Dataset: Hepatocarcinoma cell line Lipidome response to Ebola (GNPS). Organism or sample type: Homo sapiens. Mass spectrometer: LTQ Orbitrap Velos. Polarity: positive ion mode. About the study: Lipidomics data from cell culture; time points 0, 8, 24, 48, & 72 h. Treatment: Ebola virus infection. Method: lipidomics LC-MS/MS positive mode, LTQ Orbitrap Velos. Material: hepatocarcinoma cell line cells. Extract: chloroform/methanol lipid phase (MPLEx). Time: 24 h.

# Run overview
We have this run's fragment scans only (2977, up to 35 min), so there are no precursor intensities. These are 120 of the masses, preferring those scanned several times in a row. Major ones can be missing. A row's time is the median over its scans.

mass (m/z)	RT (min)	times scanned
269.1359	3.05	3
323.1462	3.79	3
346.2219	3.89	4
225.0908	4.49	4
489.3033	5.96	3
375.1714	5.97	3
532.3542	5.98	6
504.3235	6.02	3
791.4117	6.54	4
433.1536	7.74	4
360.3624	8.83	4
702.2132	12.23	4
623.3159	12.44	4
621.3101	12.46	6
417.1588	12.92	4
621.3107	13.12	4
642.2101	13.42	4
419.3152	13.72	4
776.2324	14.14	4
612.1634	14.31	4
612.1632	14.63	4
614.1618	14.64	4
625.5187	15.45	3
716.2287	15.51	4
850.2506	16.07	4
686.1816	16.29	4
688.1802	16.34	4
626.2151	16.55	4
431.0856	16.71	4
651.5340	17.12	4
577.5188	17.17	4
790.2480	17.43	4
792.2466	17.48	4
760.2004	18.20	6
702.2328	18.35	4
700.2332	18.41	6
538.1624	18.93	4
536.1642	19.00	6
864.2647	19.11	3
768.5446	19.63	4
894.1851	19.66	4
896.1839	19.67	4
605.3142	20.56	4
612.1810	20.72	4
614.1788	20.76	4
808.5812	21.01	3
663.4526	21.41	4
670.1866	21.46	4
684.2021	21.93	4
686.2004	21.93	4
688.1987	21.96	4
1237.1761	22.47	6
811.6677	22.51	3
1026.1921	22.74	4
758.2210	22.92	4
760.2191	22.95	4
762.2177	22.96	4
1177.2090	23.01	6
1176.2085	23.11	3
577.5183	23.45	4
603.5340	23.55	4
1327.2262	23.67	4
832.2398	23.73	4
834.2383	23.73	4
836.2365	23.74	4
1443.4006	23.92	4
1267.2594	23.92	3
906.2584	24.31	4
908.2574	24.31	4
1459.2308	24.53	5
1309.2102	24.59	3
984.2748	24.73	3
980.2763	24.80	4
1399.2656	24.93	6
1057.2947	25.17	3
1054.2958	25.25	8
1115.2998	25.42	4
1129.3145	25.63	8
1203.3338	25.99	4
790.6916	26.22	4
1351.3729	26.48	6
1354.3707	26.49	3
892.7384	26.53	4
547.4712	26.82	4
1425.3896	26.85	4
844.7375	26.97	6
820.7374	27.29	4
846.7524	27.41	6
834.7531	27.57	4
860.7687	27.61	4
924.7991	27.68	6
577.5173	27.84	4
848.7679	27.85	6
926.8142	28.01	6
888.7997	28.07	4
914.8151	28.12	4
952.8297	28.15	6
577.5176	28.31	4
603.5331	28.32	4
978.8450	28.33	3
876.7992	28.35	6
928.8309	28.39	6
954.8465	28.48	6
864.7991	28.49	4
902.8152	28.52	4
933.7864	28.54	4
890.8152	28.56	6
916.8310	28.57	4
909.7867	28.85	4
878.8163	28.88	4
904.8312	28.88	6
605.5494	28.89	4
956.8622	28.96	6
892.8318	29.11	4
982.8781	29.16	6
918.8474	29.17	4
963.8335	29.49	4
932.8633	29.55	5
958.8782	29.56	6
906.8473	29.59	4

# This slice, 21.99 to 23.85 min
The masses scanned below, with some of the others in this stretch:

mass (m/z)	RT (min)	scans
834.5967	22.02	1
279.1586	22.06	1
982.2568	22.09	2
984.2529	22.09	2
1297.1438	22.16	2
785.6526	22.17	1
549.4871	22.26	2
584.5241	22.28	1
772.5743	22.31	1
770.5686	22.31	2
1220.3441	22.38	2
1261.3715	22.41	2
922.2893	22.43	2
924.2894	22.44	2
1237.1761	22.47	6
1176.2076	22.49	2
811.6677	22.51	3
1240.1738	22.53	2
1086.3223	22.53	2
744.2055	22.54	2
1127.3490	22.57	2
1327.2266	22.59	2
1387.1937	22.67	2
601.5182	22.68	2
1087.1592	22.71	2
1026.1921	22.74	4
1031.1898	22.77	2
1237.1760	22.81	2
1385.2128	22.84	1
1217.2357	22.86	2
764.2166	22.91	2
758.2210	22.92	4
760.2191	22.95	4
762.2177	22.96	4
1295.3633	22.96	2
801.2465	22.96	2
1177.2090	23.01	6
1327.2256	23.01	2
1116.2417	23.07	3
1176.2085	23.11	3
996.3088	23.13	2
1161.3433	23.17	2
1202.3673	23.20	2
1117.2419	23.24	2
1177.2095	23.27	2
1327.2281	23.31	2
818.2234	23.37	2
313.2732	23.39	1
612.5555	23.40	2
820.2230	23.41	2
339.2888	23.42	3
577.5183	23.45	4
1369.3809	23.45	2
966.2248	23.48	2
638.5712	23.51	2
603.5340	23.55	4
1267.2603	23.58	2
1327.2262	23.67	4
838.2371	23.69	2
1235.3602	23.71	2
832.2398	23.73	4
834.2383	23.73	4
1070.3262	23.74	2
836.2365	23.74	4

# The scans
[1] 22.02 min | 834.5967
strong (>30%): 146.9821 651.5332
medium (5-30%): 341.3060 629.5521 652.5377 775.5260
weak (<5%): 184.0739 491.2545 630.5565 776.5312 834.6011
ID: Tentative composition C46H86NNaO8P+. Likely class: Glycerophospholipids.
Peak assignments:
  146.9821: C2H5NaO4P+
  341.3060: C21H41O3+
  491.2545: C25H41NaO6P+
  629.5521: C41H73O4+
  775.5260: C43H77NaO8P+ (C3H9N lost)
  834.6011: C46H86NNaO8P+ precursor

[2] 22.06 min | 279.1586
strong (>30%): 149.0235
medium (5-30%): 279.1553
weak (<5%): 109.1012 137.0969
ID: Tentatively Dibutyl phthalate, CCCCOC(=O)c1ccccc1C(=O)OCCCC or a related isomer (C16H22O4, [M+H]+). Likely class: Benzene and substituted derivatives.
Peak assignments:
  109.1012: C8H13+ (C8H10O4 lost)
  137.0969: C9H13O+ (C7H10O3 lost)
  149.0235: C8H5O3+ (C8H18O lost)

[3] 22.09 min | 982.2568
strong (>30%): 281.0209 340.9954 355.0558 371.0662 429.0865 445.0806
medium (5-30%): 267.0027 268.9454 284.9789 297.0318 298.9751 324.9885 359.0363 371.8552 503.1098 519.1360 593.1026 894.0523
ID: Reads as siloxane background ion. This scan alone may not settle the call.

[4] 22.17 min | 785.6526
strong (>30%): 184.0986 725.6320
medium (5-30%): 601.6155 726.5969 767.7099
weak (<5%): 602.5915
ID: Tentative composition C45H90N2O6P+. This scan alone may not settle the call.
Peak assignments:
  184.0986: C12H12N2+•
  725.6320: C43H86N2O4P+ (C2H4O2 lost)

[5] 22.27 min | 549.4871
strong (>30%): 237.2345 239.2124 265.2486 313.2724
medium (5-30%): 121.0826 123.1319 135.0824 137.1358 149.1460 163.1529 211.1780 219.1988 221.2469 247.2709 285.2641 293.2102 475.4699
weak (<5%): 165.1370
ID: Tentative composition C35H65O4+.

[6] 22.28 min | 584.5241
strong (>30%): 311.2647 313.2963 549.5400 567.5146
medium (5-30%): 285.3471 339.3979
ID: Tentative composition C35H70NO5+. Some main peaks are unassigned, so the spectrum may be mixed.

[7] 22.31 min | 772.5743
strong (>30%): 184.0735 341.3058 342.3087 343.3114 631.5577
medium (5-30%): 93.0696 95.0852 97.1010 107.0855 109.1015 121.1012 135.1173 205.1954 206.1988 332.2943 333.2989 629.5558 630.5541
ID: Tentative composition C43H81NO8P+. What was isolated is the M+2 isotope of that ion.

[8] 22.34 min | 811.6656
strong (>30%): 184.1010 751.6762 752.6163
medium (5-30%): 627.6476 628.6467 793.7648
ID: Tentative composition C47H92N2O6P+. This scan alone may not settle the call.

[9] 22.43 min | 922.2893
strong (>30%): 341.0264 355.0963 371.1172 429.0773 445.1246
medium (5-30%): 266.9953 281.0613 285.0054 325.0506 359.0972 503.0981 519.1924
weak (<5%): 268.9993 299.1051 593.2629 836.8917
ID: Reads as siloxane background ion. This scan alone may not settle the call.

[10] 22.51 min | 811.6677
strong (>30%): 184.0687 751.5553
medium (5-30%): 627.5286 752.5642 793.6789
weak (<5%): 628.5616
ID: Tentative composition C47H92N2O6P+. This scan alone may not settle the call.

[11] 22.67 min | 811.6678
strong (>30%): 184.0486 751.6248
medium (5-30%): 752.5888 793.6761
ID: The ion is C47H92N2O6P+. This scan alone may not settle the call.

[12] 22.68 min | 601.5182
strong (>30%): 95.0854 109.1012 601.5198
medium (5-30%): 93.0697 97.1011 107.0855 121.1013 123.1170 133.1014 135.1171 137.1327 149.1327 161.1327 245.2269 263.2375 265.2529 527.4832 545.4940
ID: Ion C39H69O4+, likely [M+H-H2O]+ of C39H70O5; structure open.
Peak assignments:
  93.0697: C7H9+
  95.0854: C7H11+
  97.1011: C7H13+
  107.0855: C8H11+
  109.1012: C8H13+
  121.1013: C9H13+
  123.1170: C9H15+
  133.1014: C10H13+
  135.1171: C10H15+
  137.1327: C10H17+
  149.1327: C11H17+
  161.1327: C12H17+
  245.2269: C18H29+
  263.2375: C18H31O+
  265.2529: C18H33O+
  527.4832: C36H63O2+ (C3H6O2 lost)
  545.4940: C36H65O3+ (C3H4O lost)
  601.5198: C39H69O4+ precursor

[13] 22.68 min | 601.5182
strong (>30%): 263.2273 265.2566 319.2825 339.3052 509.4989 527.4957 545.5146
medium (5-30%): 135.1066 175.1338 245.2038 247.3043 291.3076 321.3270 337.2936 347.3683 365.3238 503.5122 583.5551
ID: Tentative composition C39H69O4+. This scan alone may not settle the call.

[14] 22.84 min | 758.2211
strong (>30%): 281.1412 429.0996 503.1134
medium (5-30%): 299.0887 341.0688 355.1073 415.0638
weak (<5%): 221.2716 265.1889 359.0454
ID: Reads as siloxane background ion. This scan alone may not settle the call.

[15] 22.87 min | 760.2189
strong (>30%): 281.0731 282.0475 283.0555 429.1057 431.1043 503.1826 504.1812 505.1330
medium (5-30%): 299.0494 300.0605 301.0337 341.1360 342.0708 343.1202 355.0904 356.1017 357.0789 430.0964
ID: Reads as siloxane background ion. This scan alone may not settle the call.

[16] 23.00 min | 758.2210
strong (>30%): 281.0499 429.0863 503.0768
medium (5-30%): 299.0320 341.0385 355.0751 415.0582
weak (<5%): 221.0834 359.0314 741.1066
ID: Reads as siloxane background ion. This scan alone may not settle the call.

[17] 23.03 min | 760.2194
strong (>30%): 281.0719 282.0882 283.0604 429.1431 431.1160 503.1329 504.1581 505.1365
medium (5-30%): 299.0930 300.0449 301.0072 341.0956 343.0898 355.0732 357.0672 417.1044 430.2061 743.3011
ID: Reads as siloxane background ion. This scan alone may not settle the call.

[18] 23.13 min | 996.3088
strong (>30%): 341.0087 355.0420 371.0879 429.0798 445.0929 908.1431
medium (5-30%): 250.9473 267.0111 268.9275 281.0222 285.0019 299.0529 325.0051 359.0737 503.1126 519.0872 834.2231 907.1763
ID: Reads as siloxane background ion. This scan alone may not settle the call.

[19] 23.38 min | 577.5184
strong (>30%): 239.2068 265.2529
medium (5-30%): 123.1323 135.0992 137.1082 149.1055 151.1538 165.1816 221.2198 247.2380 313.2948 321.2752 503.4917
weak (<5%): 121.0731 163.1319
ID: Tentative composition C37H69O4+.

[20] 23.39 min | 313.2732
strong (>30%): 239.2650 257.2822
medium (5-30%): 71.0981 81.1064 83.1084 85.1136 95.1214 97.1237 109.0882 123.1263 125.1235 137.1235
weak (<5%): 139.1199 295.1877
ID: Tentative composition C19H37O3+. This scan alone may not settle the call. Some main peaks are unassigned, so the spectrum may be mixed.

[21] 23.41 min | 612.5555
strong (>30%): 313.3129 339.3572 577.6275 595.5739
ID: The ion is C37H74NO5+. This scan alone may not settle the call. Some main peaks are unassigned, so the spectrum may be mixed.

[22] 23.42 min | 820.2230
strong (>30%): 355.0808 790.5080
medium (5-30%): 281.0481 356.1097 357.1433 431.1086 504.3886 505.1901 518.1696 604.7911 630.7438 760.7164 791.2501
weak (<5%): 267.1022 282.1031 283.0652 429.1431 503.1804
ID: Reads as siloxane background ion. This scan alone may not settle the call.

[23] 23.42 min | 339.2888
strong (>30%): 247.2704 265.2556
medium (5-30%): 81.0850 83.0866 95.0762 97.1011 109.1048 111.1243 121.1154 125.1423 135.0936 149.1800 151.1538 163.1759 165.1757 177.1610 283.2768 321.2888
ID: Tentative composition C21H39O3+. Some main peaks are unassigned, so the spectrum may be mixed.

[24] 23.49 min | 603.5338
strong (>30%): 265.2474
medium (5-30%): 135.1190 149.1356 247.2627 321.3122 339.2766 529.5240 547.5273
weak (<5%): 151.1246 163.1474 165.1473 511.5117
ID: Tentative composition C39H71O4+.

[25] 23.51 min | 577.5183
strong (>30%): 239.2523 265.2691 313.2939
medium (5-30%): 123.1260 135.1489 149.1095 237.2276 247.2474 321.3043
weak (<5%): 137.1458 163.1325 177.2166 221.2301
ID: The ion is C37H69O4+. This scan alone may not settle the call.

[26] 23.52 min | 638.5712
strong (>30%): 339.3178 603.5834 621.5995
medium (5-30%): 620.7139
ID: The ion is C39H76NO5+. This scan alone may not settle the call. Some main peaks are unassigned, so the spectrum may be mixed.

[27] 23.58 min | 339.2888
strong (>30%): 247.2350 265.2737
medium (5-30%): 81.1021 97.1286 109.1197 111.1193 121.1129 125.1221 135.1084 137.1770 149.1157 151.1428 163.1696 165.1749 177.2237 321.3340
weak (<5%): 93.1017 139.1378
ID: Tentative composition C21H39O3+. This scan alone may not settle the call. Some main peaks are unassigned, so the spectrum may be mixed.

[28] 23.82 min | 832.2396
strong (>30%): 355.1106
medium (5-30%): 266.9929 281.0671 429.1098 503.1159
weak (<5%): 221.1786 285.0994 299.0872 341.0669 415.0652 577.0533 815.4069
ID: Reads as siloxane background ion. This scan alone may not settle the call.

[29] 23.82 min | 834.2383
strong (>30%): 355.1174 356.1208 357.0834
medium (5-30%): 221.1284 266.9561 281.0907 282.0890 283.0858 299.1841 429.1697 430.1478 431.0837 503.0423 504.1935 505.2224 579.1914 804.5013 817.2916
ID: Reads as siloxane background ion. This scan alone may not settle the call.

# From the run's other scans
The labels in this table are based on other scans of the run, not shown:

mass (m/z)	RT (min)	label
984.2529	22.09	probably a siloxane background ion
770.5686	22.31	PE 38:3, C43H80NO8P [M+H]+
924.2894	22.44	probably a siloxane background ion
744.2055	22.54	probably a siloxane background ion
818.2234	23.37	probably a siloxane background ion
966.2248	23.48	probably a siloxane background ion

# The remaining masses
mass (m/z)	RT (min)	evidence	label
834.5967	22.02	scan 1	tentatively C46H86NNaO8P+
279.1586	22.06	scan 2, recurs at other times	tentatively Dibutyl phthalate or an isomer, C16H22O4 [M+H]+, usually a lab contaminant (perhaps background, or a peak's tail)
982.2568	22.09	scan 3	probably a siloxane background ion
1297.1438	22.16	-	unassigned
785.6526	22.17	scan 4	tentatively C45H90N2O6P+
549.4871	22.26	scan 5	tentatively C35H65O4+
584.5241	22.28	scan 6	tentatively C35H70NO5+ (the spectrum may be mixed)
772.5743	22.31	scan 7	perhaps an isotope peak of C43H81NO8P+
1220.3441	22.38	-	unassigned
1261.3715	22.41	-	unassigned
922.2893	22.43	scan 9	probably a siloxane background ion
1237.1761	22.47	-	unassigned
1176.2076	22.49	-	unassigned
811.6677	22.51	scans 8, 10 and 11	tentatively C47H92N2O6P+
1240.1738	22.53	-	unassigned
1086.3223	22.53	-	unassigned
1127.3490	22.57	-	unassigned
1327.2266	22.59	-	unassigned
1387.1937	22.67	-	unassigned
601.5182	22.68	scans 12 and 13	probably C39H70O5 [M+H-H2O]+
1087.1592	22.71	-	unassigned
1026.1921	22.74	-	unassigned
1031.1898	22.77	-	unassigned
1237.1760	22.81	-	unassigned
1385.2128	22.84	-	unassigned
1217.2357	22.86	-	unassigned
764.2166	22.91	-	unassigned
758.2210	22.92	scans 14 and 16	probably a siloxane background ion
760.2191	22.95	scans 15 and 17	probably a siloxane background ion
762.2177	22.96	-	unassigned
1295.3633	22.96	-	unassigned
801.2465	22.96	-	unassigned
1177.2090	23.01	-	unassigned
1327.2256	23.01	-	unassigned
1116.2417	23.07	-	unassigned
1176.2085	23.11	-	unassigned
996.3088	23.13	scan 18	probably a siloxane background ion
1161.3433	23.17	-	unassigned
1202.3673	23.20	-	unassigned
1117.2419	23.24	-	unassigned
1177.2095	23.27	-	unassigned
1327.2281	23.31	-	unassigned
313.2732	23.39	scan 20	tentatively C19H37O3+ (the spectrum may be mixed)
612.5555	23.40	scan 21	probably C37H74NO5+ (the spectrum may be mixed)
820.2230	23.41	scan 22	probably a siloxane background ion
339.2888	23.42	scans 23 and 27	tentatively C21H39O3+ (the spectrum may be mixed)
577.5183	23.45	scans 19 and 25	tentatively C37H69O4+
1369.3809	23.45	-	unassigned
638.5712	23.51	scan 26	probably C39H76NO5+ (the spectrum may be mixed)
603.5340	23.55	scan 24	tentatively C39H71O4+
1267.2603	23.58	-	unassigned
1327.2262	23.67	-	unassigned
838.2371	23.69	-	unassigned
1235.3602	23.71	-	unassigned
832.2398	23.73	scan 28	probably a siloxane background ion
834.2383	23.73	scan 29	probably a siloxane background ion
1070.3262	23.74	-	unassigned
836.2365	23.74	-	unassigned